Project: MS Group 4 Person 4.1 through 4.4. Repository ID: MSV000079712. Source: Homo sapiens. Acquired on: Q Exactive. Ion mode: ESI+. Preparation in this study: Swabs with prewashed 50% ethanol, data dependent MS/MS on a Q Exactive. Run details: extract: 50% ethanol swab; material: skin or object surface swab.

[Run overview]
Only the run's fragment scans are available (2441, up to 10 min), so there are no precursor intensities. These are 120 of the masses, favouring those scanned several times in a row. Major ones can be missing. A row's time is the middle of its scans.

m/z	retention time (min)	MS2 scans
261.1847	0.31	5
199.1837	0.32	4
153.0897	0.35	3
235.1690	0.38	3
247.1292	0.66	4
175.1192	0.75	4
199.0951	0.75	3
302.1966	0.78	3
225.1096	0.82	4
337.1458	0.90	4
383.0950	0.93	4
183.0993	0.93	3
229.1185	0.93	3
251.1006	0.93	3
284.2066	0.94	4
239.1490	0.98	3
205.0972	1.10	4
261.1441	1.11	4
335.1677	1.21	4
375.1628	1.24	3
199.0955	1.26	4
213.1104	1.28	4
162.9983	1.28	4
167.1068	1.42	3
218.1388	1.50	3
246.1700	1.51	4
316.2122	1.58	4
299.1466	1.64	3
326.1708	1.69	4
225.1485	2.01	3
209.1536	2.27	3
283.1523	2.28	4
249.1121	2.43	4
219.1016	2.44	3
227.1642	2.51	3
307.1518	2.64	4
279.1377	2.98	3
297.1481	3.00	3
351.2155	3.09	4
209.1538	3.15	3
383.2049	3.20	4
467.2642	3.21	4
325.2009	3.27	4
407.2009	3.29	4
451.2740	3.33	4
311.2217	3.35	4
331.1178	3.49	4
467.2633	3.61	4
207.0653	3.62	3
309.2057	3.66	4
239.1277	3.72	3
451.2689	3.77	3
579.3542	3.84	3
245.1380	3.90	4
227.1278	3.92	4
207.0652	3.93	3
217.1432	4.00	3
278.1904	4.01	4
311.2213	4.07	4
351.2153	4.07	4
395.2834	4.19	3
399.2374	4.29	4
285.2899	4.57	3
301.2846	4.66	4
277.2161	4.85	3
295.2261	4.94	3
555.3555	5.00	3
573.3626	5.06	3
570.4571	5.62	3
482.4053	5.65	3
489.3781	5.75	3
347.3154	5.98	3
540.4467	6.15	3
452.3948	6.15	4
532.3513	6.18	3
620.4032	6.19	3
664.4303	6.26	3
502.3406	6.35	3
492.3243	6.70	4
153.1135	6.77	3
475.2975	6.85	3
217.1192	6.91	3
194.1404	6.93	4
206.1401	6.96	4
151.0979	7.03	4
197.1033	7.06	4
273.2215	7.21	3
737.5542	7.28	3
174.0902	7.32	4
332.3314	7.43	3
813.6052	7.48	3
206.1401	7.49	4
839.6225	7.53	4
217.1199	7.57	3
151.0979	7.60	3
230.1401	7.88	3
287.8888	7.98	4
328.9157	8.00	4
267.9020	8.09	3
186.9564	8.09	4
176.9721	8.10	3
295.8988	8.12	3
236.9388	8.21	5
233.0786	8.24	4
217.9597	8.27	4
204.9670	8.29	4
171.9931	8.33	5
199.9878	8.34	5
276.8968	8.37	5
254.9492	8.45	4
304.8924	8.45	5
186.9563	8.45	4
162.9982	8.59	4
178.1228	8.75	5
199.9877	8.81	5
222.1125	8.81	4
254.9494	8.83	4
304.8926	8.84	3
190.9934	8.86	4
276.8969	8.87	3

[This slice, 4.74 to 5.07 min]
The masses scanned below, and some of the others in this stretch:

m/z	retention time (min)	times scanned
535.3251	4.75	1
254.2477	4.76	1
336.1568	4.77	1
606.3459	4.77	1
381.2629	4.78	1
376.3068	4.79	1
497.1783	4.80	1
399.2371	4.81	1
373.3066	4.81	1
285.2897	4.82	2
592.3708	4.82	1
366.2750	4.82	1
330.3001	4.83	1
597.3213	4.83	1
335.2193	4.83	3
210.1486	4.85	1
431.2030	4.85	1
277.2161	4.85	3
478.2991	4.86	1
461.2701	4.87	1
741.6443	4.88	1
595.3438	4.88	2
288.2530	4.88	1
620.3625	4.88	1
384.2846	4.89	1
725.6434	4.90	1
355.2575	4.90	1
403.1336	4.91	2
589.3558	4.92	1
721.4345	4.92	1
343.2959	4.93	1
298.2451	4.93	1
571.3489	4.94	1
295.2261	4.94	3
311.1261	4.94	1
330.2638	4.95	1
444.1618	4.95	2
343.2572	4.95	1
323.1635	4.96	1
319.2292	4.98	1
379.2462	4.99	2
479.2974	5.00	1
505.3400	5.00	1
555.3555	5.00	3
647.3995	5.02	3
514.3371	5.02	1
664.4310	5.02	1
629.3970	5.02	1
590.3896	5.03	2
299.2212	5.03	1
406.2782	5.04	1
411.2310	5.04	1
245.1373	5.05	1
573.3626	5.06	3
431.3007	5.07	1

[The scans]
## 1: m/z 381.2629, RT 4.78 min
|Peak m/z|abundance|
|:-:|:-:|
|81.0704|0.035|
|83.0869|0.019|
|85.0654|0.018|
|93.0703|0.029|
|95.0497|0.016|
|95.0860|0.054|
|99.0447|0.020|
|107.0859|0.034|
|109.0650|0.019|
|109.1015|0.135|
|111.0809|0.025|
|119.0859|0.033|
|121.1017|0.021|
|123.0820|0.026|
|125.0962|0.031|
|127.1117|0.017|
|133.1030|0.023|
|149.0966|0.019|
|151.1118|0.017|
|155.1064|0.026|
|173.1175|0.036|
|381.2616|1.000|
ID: C20H38NaO5+; most likely C20H38O5 as [M+Na]+. No structure assigned. Another ion of the same compound would help confirm this.
Peaks: m/z 81.0704 C6H9+; m/z 85.0654 C5H9O+; m/z 93.0703 C7H9+; m/z 95.0497 C6H7O+; m/z 95.0860 C7H11+; m/z 99.0447 C5H7O2+; m/z 107.0859 C8H11+; m/z 109.0650 C7H9O+; m/z 109.1015 C8H13+; m/z 111.0809 C7H11O+; m/z 119.0859 C9H11+; m/z 121.1017 C9H13+; m/z 125.0962 C8H13O+; m/z 127.1117 C8H15O+; m/z 149.0966 C10H13O+; m/z 151.1118 C10H15O+; m/z 155.1064 C9H15O2+; m/z 173.1175 C9H17O3+; m/z 381.2616 precursor

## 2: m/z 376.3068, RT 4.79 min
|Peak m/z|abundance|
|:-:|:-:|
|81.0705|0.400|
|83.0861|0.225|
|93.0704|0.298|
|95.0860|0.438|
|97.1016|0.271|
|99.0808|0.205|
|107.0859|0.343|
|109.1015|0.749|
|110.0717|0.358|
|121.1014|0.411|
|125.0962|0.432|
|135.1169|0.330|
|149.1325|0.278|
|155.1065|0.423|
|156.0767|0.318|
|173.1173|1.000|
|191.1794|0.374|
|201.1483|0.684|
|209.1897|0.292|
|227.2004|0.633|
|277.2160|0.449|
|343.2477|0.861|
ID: Elutes with scan 1, and together they fit one molecule, C20H38O5, as [M+Na]+ there and [M+NH4]+ here. That would make the ion C20H42NO5+.
Peaks: m/z 81.0705 C6H9+; m/z 83.0861 C6H11+; m/z 93.0704 C7H9+; m/z 95.0860 C7H11+; m/z 97.1016 C7H13+; m/z 99.0808 C6H11O+; m/z 107.0859 C8H11+; m/z 109.1015 C8H13+; m/z 121.1014 C9H13+; m/z 125.0962 C8H13O+; m/z 135.1169 C10H15+; m/z 149.1325 C11H17+; m/z 155.1065 C9H15O2+; m/z 173.1173 C9H17O3+; m/z 191.1794 C14H23+; m/z 201.1483 C11H21O3+; m/z 227.2004 C14H27O2+; m/z 277.2160 C18H29O2+

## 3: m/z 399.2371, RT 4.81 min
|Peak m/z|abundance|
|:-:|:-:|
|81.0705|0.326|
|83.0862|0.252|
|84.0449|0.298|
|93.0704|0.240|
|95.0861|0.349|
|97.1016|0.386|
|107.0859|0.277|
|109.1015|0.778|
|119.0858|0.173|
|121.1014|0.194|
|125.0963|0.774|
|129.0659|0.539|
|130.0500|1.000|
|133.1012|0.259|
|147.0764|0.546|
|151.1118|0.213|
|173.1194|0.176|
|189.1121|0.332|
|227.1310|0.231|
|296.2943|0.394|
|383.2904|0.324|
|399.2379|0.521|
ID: Fragments with one fitting formula: 147.0764 C5H11N2O3+, 133.1012 C10H13+, 130.0500 C5H8NO3+, 129.0659 C5H9N2O2+, 125.0963 C8H13O+, 121.1014 C9H13+, 119.0858 C9H11+, 109.1015 C8H13+, 107.0859 C8H11+, 97.1016 C7H13+, 95.0861 C7H11+, 93.0704 C7H9+, 84.0449 C4H6NO+, 83.0862 C6H11+, 81.0705 C6H9+. Commonly read as 84.0449 (glutamate or glutamine fragment), though other structures fit.

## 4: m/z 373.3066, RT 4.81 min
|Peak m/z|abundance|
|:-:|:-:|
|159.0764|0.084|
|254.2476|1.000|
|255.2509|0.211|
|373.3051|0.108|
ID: C20H41N2O4+; most likely C20H40N2O4 as [M+H]+. No structure assigned. Class: Carboxylic acids and derivatives.
Peaks: m/z 159.0764 C6H11N2O3+; m/z 254.2476 C16H32NO+; m/z 373.3051 precursor
Ranked candidates for C20H40N2O4 [M+H]+: 51% CCCCCCCCCCCCCC(=O)NCCN(CCO)CC(=O)O; 49% other

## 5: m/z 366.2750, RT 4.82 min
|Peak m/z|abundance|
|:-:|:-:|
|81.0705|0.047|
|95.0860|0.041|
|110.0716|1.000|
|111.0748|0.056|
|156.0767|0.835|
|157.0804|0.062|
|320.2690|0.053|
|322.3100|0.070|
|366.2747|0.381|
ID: C20H36N3O3+; most likely C20H35N3O3 as [M+H]+. No structure assigned. Class: Carboxylic acids and derivatives.
Peaks: m/z 81.0705 C6H9+; m/z 95.0860 C7H11+; m/z 110.0716 C5H8N3+; m/z 156.0767 C6H10N3O2+; m/z 320.2690 C19H34N3O+ (loss of CH2O2); m/z 366.2747 precursor
Ranked candidates for C20H35N3O3 [M+H]+: 14% C14:0 N-Acyl Histidine, CCCCCCCCCCCCCC(=O)NC(Cc1cnc[nH]1)C(=O)O; 86% other

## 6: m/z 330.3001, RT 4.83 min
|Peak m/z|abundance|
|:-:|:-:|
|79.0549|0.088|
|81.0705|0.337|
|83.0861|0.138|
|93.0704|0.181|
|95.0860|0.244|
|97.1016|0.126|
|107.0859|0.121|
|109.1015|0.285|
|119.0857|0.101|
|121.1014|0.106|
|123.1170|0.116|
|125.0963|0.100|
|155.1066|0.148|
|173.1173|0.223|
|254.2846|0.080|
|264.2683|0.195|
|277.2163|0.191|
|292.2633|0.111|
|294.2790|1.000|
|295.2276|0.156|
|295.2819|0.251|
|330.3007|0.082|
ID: Ion formula probably C19H40NO3+.
Peaks: m/z 79.0549 C6H7+; m/z 81.0705 C6H9+; m/z 83.0861 C6H11+; m/z 93.0704 C7H9+; m/z 95.0860 C7H11+; m/z 97.1016 C7H13+; m/z 107.0859 C8H11+; m/z 109.1015 C8H13+; m/z 119.0857 C9H11+; m/z 121.1014 C9H13+; m/z 123.1170 C9H15+; m/z 125.0963 C8H13O+; m/z 155.1066 C9H15O2+; m/z 173.1173 C9H17O3+; m/z 254.2846 C17H36N+ (loss of C2H4O3); m/z 264.2683 C18H34N+; m/z 294.2790 C19H36NO+ (loss of 2 H2O); m/z 330.3007 precursor

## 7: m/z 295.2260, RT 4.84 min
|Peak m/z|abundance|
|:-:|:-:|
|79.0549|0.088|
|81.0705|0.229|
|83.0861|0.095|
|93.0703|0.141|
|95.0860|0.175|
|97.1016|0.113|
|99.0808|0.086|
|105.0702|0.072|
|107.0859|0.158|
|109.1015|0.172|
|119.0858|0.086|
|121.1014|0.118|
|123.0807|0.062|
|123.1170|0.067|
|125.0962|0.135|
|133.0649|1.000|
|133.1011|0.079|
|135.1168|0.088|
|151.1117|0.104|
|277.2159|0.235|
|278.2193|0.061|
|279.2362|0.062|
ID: Composition C18H31O3+; not identified further.
Peaks: m/z 79.0549 C6H7+; m/z 81.0705 C6H9+; m/z 83.0861 C6H11+; m/z 93.0703 C7H9+; m/z 95.0860 C7H11+; m/z 97.1016 C7H13+; m/z 99.0808 C6H11O+; m/z 105.0702 C8H9+; m/z 107.0859 C8H11+; m/z 109.1015 C8H13+; m/z 119.0858 C9H11+; m/z 121.1014 C9H13+; m/z 123.0807 C8H11O+; m/z 123.1170 C9H15+; m/z 125.0962 C8H13O+; m/z 133.0649 C9H9O+; m/z 133.1011 C10H13+; m/z 135.1168 C10H15+; m/z 151.1117 C10H15O+; m/z 277.2159 C18H29O2+ (loss of H2O)

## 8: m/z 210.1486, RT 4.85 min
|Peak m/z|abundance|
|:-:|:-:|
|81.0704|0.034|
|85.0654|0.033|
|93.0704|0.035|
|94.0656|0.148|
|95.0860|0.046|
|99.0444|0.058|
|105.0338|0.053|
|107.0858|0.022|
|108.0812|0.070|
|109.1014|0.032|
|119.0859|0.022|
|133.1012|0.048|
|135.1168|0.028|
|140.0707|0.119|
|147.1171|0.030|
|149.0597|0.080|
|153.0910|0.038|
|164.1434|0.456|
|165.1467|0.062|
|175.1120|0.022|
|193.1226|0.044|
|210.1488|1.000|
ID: Composition C12H20NO2+; not identified further.
Peaks: m/z 81.0704 C6H9+; m/z 85.0654 C5H9O+; m/z 93.0704 C7H9+; m/z 94.0656 C6H8N+; m/z 95.0860 C7H11+; m/z 99.0444 C5H7O2+; m/z 105.0338 C7H5O+; m/z 107.0858 C8H11+; m/z 108.0812 C7H10N+; m/z 109.1014 C8H13+; m/z 119.0859 C9H11+ (loss of C3H9NO2); m/z 133.1012 C10H13+ (loss of C2H7NO2); m/z 135.1168 C10H15+ (loss of C2H5NO2); m/z 140.0707 C7H10NO2+ (loss of C5H10); m/z 147.1171 C11H15+ (loss of CH5NO2); m/z 153.0910 C9H13O2+ (loss of C3H7N); m/z 164.1434 C11H18N+ (loss of CH2O2); m/z 175.1120 C12H15O+ (loss of H2O + NH3); m/z 193.1226 C12H17O2+ (loss of NH3); m/z 210.1488 precursor

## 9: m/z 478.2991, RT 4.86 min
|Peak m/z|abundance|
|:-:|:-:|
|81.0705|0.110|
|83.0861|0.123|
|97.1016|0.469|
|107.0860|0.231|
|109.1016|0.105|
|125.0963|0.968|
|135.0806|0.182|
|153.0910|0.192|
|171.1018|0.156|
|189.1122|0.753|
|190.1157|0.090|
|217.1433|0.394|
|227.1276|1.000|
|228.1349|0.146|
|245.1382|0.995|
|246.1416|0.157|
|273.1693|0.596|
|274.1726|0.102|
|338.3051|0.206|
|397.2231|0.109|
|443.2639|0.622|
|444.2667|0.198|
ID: Composition C23H44NO9+; not identified further. Class: Glycerolipids.
Peaks: m/z 81.0705 C6H9+; m/z 83.0861 C6H11+; m/z 97.1016 C7H13+; m/z 107.0860 C8H11+; m/z 109.1016 C8H13+; m/z 125.0963 C8H13O+; m/z 135.0806 C9H11O+; m/z 153.0910 C9H13O2+; m/z 171.1018 C9H15O3+; m/z 189.1122 C9H17O4+; m/z 217.1433 C11H21O4+; m/z 227.1276 C12H19O4+; m/z 245.1382 C12H21O5+; m/z 273.1693 C14H25O5+; m/z 338.3051 C21H40NO2+; m/z 397.2231 C21H33O7+; m/z 443.2639 C23H39O8+ (loss of H2O + NH3)

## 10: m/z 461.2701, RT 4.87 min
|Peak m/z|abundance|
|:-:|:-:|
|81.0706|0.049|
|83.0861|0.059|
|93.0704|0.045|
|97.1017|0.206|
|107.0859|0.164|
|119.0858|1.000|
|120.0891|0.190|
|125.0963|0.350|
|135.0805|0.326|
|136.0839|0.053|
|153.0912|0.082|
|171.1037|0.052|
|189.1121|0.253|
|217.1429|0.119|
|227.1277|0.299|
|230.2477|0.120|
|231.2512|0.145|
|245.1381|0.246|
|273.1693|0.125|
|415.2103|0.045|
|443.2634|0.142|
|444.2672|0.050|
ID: Candidate ion formulas, none certain: C18H41N2O11+, score 0.11. Fragments with one fitting formula: 125.0963 C8H13O+, 119.0858 C9H11+, 107.0859 C8H11+, 97.1017 C7H13+, 83.0861 C6H11+.

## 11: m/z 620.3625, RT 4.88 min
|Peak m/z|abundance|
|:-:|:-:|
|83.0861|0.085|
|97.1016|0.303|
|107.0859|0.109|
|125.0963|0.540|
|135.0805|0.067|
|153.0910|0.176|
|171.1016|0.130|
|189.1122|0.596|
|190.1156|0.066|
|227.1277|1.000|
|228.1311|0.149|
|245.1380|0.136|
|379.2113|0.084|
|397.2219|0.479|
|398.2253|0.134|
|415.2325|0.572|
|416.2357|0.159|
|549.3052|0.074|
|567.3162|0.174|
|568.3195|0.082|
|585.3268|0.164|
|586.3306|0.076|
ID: Ion formula probably C30H54NO12+.
Peaks: m/z 83.0861 C6H11+; m/z 97.1016 C7H13+; m/z 107.0859 C8H11+; m/z 125.0963 C8H13O+; m/z 135.0805 C9H11O+; m/z 153.0910 C9H13O2+; m/z 171.1016 C9H15O3+; m/z 189.1122 C9H17O4+; m/z 227.1277 C12H19O4+; m/z 245.1380 C12H21O5+; m/z 397.2219 C21H33O7+; m/z 415.2325 C21H35O8+; m/z 549.3052 C30H45O9+; m/z 567.3162 C30H47O10+ (loss of 2 H2O + NH3); m/z 585.3268 C30H49O11+ (loss of H2O + NH3)

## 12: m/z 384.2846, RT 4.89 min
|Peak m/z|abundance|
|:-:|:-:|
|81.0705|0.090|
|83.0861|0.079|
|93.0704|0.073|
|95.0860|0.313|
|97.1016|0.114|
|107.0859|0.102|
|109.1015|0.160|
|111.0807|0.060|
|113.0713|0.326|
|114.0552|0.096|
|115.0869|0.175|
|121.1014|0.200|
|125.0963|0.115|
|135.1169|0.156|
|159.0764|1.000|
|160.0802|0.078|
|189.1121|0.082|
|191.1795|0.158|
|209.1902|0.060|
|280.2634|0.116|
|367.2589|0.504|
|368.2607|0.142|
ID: [M+H]+ of FA 14:1 amide of citrulline, C20H37N3O4; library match, given at the level the spectrum supports. The chain is known only by its carbons and double bonds.
Peaks: m/z 81.0705 C6H9+; m/z 83.0861 C6H11+; m/z 93.0704 C7H9+; m/z 95.0860 C7H11+; m/z 97.1016 C7H13+; m/z 107.0859 C8H11+; m/z 109.1015 C8H13+; m/z 111.0807 C7H11O+; m/z 113.0713 C5H9N2O+; m/z 114.0552 C5H8NO2+; m/z 115.0869 C5H11N2O+; m/z 121.1014 C9H13+; m/z 125.0963 C8H13O+; m/z 135.1169 C10H15+; m/z 159.0764 C6H11N2O3+; m/z 191.1795 C14H23+; m/z 209.1902 C14H25O+; m/z 367.2589 C20H35N2O4+ (loss of NH3)

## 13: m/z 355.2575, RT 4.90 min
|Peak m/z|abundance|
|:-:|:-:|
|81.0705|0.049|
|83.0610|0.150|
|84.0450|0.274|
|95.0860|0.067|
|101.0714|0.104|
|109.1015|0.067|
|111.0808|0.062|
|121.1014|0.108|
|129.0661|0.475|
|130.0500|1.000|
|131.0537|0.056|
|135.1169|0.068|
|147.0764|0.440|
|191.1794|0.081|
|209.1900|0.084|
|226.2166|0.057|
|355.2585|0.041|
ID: C19H35N2O4+; most likely C19H34N2O4 as [M+H]+. No structure assigned. Class: Carboxylic acids and derivatives.
Peaks: m/z 81.0705 C6H9+; m/z 83.0610 C4H7N2+; m/z 84.0450 C4H6NO+; m/z 95.0860 C7H11+; m/z 101.0714 C4H9N2O+; m/z 109.1015 C8H13+; m/z 111.0808 C7H11O+; m/z 121.1014 C9H13+; m/z 129.0661 C5H9N2O2+; m/z 130.0500 C5H8NO3+; m/z 135.1169 C10H15+; m/z 147.0764 C5H11N2O3+; m/z 191.1794 C14H23+; m/z 209.1900 C14H25O+; m/z 226.2166 C14H28NO+; m/z 355.2585 precursor

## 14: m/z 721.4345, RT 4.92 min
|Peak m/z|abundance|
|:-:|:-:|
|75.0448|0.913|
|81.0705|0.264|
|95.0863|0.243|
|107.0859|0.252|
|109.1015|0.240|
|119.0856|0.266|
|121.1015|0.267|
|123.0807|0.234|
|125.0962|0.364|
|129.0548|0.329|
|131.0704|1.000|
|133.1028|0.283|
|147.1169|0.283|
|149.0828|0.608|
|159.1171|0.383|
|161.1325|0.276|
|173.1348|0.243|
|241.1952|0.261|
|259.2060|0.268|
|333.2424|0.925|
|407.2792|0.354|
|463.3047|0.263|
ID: Fragments with one fitting formula: 161.1325 C12H17+, 159.1171 C12H15+, 147.1169 C11H15+, 131.0704 C6H11O3+, 129.0548 C6H9O3+, 123.0807 C8H11O+, 121.1015 C9H13+, 119.0856 C9H11+, 109.1015 C8H13+, 107.0859 C8H11+, 95.0863 C7H11+, 81.0705 C6H9+, 75.0448 C3H7O2+.

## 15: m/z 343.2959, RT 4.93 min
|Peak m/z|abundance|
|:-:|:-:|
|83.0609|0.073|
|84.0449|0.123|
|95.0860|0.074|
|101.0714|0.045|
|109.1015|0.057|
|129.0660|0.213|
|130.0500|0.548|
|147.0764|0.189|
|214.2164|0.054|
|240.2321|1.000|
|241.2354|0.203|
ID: Composition C19H39N2O3+; not identified further. Class: Carboxylic acids and derivatives.
Peaks: m/z 83.0609 C4H7N2+; m/z 84.0449 C4H6NO+; m/z 95.0860 C7H11+; m/z 101.0714 C4H9N2O+; m/z 109.1015 C8H13+; m/z 129.0660 C5H9N2O2+; m/z 130.0500 C5H8NO3+; m/z 147.0764 C5H11N2O3+; m/z 214.2164 C13H28NO+; m/z 240.2321 C15H30NO+

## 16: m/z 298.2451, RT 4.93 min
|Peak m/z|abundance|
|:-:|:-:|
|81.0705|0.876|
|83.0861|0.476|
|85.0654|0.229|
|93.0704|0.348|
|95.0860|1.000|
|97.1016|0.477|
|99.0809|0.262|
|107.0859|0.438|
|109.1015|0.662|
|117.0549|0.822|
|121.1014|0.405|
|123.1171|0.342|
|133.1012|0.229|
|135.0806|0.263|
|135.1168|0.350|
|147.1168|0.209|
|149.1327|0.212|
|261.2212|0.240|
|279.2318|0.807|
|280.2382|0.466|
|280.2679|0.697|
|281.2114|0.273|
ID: Ion formula probably C18H33O3+. What was isolated is the M+1 isotope of that ion.

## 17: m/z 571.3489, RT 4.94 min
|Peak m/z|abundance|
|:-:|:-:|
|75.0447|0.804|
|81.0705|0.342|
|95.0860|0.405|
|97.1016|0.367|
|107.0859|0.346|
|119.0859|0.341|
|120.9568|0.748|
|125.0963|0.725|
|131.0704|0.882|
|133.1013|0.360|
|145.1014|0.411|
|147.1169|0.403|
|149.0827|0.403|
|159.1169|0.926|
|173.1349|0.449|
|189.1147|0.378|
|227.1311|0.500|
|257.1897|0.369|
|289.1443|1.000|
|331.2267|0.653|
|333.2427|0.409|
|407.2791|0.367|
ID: Candidate ion formulas, none certain: C31H47N4O6+, score 0.10. Fragments with one fitting formula: 159.1169 C12H15+, 147.1169 C11H15+, 145.1014 C11H13+, 133.1013 C10H13+, 131.0704 C6H11O3+, 125.0963 C8H13O+, 119.0859 C9H11+, 107.0859 C8H11+, 97.1016 C7H13+, 95.0860 C7H11+, 81.0705 C6H9+, 75.0447 C3H7O2+.

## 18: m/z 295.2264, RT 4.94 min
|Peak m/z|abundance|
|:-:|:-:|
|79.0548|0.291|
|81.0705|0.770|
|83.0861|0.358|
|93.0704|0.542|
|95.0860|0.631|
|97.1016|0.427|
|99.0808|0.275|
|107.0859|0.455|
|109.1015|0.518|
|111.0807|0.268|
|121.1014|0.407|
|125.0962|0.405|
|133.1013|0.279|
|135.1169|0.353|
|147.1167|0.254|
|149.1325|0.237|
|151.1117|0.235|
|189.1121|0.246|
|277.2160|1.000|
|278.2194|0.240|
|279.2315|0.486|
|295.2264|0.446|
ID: Composition C18H31O3+; not identified further.
Peaks: m/z 79.0548 C6H7+; m/z 81.0705 C6H9+; m/z 83.0861 C6H11+; m/z 93.0704 C7H9+; m/z 95.0860 C7H11+; m/z 97.1016 C7H13+; m/z 99.0808 C6H11O+; m/z 107.0859 C8H11+; m/z 109.1015 C8H13+; m/z 111.0807 C7H11O+; m/z 121.1014 C9H13+; m/z 125.0962 C8H13O+; m/z 133.1013 C10H13+; m/z 135.1169 C10H15+; m/z 147.1167 C11H15+; m/z 149.1325 C11H17+; m/z 151.1117 C10H15O+; m/z 277.2160 C18H29O2+ (loss of H2O); m/z 295.2264 precursor

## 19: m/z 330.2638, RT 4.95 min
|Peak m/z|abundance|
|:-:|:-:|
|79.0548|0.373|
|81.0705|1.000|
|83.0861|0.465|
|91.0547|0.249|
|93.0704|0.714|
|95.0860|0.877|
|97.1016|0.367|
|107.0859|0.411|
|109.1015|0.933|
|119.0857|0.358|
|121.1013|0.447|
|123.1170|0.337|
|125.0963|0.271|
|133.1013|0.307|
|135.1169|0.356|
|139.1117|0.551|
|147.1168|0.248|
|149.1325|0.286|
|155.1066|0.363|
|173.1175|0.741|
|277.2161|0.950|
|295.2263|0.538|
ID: C18H36NO4+; most likely C18H32O4 as [M+NH4]+. No structure assigned.
Peaks: m/z 79.0548 C6H7+; m/z 81.0705 C6H9+; m/z 83.0861 C6H11+; m/z 91.0547 C7H7+; m/z 93.0704 C7H9+; m/z 95.0860 C7H11+; m/z 97.1016 C7H13+; m/z 107.0859 C8H11+; m/z 109.1015 C8H13+; m/z 119.0857 C9H11+; m/z 121.1013 C9H13+; m/z 123.1170 C9H15+; m/z 125.0963 C8H13O+; m/z 133.1013 C10H13+; m/z 135.1169 C10H15+; m/z 139.1117 C9H15O+; m/z 147.1168 C11H15+; m/z 149.1325 C11H17+; m/z 155.1066 C9H15O2+; m/z 173.1175 C9H17O3+; m/z 277.2161 C18H29O2+ (loss of 2 H2O + NH3); m/z 295.2263 C18H31O3+ (loss of H2O + NH3)

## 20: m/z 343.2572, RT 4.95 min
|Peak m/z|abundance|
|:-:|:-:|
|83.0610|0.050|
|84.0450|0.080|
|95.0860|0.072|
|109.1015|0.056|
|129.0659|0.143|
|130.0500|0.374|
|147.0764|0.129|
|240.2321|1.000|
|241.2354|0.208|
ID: C18H35N2O4+; most likely C18H34N2O4 as [M+H]+. No structure assigned.
Peaks: m/z 83.0610 C4H7N2+; m/z 84.0450 C4H6NO+; m/z 95.0860 C7H11+; m/z 109.1015 C8H13+; m/z 129.0659 C5H9N2O2+; m/z 130.0500 C5H8NO3+; m/z 147.0764 C5H11N2O3+; m/z 240.2321 C15H30NO+

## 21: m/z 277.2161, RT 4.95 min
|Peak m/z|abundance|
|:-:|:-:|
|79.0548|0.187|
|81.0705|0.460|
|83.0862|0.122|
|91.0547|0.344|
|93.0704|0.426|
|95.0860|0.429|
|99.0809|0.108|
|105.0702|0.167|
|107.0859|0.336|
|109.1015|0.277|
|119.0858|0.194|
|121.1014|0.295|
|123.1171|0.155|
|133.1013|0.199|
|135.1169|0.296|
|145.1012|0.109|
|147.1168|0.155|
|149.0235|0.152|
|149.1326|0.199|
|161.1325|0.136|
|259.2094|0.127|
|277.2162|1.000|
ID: Composition C18H29O2+; not identified further.
Peaks: m/z 79.0548 C6H7+; m/z 81.0705 C6H9+; m/z 83.0862 C6H11+; m/z 91.0547 C7H7+; m/z 93.0704 C7H9+; m/z 95.0860 C7H11+; m/z 99.0809 C6H11O+; m/z 105.0702 C8H9+; m/z 107.0859 C8H11+; m/z 109.1015 C8H13+; m/z 119.0858 C9H11+; m/z 121.1014 C9H13+; m/z 123.1171 C9H15+; m/z 133.1013 C10H13+; m/z 135.1169 C10H15+; m/z 145.1012 C11H13+; m/z 147.1168 C11H15+; m/z 149.1326 C11H17+; m/z 161.1325 C12H17+; m/z 277.2162 precursor

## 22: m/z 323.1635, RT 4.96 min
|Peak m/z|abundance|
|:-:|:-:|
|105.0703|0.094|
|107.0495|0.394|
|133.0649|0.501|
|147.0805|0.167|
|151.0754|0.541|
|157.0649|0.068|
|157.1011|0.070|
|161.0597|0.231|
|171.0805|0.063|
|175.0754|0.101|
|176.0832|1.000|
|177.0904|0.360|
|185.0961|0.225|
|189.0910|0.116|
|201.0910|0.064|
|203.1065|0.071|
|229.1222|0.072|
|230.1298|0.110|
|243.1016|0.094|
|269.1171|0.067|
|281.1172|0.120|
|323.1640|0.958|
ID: Precursor ion composition C21H23O3+; no structure assigned.
Peaks: m/z 105.0703 C8H9+; m/z 107.0495 C7H7O+; m/z 133.0649 C9H9O+; m/z 147.0805 C10H11O+; m/z 151.0754 C9H11O2+; m/z 157.0649 C11H9O+; m/z 157.1011 C12H13+; m/z 161.0597 C10H9O2+; m/z 171.0805 C12H11O+; m/z 175.0754 C11H11O2+; m/z 176.0832 C11H12O2+•; m/z 177.0904 C11H13O2+; m/z 185.0961 C13H13O+; m/z 189.0910 C12H13O2+; m/z 201.0910 C13H13O2+; m/z 203.1065 C13H15O2+; m/z 229.1222 C15H17O2+ (loss of C6H6O); m/z 230.1298 C15H18O2+•; m/z 243.1016 C15H15O3+ (loss of C6H8); m/z 269.1171 C17H17O3+ (loss of C4H6); m/z 281.1172 C18H17O3+ (loss of C3H6); m/z 323.1640 precursor

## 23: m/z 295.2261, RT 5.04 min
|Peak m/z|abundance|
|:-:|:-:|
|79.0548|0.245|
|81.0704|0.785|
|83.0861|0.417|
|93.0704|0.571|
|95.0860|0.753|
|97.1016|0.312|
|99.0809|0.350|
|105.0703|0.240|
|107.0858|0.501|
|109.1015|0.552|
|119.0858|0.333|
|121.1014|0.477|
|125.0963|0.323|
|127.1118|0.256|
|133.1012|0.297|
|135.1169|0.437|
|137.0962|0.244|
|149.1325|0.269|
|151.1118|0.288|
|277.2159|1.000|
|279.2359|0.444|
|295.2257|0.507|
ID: Appears at about the same time as scan 19, and the two masses fit one molecule, C18H32O4, as [M+NH4]+ there and [M+H-H2O]+ here. So this ion is probably C18H31O3+.
Peaks: m/z 79.0548 C6H7+; m/z 81.0704 C6H9+; m/z 83.0861 C6H11+; m/z 93.0704 C7H9+; m/z 95.0860 C7H11+; m/z 97.1016 C7H13+; m/z 99.0809 C6H11O+; m/z 105.0703 C8H9+; m/z 107.0858 C8H11+; m/z 109.1015 C8H13+; m/z 119.0858 C9H11+; m/z 121.1014 C9H13+; m/z 125.0963 C8H13O+; m/z 127.1118 C8H15O+; m/z 133.1012 C10H13+; m/z 135.1169 C10H15+; m/z 137.0962 C9H13O+; m/z 149.1325 C11H17+; m/z 151.1118 C10H15O+; m/z 277.2159 C18H29O2+ (loss of H2O); m/z 295.2257 precursor

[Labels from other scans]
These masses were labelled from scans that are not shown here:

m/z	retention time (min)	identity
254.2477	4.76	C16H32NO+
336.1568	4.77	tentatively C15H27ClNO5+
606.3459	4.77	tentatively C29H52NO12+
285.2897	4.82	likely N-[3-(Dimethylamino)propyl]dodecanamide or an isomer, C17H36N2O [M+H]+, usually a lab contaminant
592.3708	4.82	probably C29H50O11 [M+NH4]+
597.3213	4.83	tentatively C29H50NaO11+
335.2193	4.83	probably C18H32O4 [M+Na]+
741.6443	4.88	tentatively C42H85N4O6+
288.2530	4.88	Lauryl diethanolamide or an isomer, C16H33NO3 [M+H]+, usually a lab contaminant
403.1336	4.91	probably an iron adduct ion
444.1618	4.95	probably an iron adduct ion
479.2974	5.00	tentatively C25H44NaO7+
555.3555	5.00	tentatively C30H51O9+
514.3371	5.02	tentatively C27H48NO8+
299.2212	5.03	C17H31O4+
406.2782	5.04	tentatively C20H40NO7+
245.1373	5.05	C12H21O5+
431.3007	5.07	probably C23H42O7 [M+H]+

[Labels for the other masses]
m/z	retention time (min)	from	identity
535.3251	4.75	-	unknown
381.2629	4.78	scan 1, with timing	probably [M+Na]+ of the molecule that gives 376.3068 (C20H38O5)
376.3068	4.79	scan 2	probably C20H38O5 [M+NH4]+
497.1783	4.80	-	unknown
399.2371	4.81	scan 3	unknown
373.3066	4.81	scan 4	probably C20H40N2O4 [M+H]+
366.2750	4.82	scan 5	probably C20H35N3O3 [M+H]+
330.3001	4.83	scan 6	tentatively C19H40NO3+
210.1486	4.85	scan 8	C12H20NO2+
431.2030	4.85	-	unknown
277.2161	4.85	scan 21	C18H29O2+
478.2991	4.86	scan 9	C23H44NO9+
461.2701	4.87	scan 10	unknown
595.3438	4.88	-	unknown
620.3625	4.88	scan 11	tentatively C30H54NO12+
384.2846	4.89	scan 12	putatively FA 14:1 amide of citrulline, C20H37N3O4 [M+H]+
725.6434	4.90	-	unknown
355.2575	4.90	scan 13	probably C19H34N2O4 [M+H]+
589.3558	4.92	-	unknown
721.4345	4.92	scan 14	unknown
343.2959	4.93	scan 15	C19H39N2O3+
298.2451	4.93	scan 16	perhaps an isotope peak of C18H33O3+
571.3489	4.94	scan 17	unknown
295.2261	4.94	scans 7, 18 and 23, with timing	probably [M+H-H2O]+ of the molecule that gives 330.2638 (C18H32O4)
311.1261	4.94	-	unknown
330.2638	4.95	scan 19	probably C18H32O4 [M+NH4]+
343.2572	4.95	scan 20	probably C18H34N2O4 [M+H]+
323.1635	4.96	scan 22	C21H23O3+
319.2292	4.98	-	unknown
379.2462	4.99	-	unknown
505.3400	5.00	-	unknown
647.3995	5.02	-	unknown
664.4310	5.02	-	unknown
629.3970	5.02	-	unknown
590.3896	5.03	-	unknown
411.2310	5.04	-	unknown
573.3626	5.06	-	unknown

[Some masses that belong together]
- At 4.79 min, 2 masses probably come from one molecule, C20H38O5: 376.3068 [M+NH4]+ and 381.2629 [M+Na]+.
- At 4.95 min, 2 masses probably come from one molecule, C18H32O4: 330.2638 [M+NH4]+ and 295.2261 [M+H-H2O]+.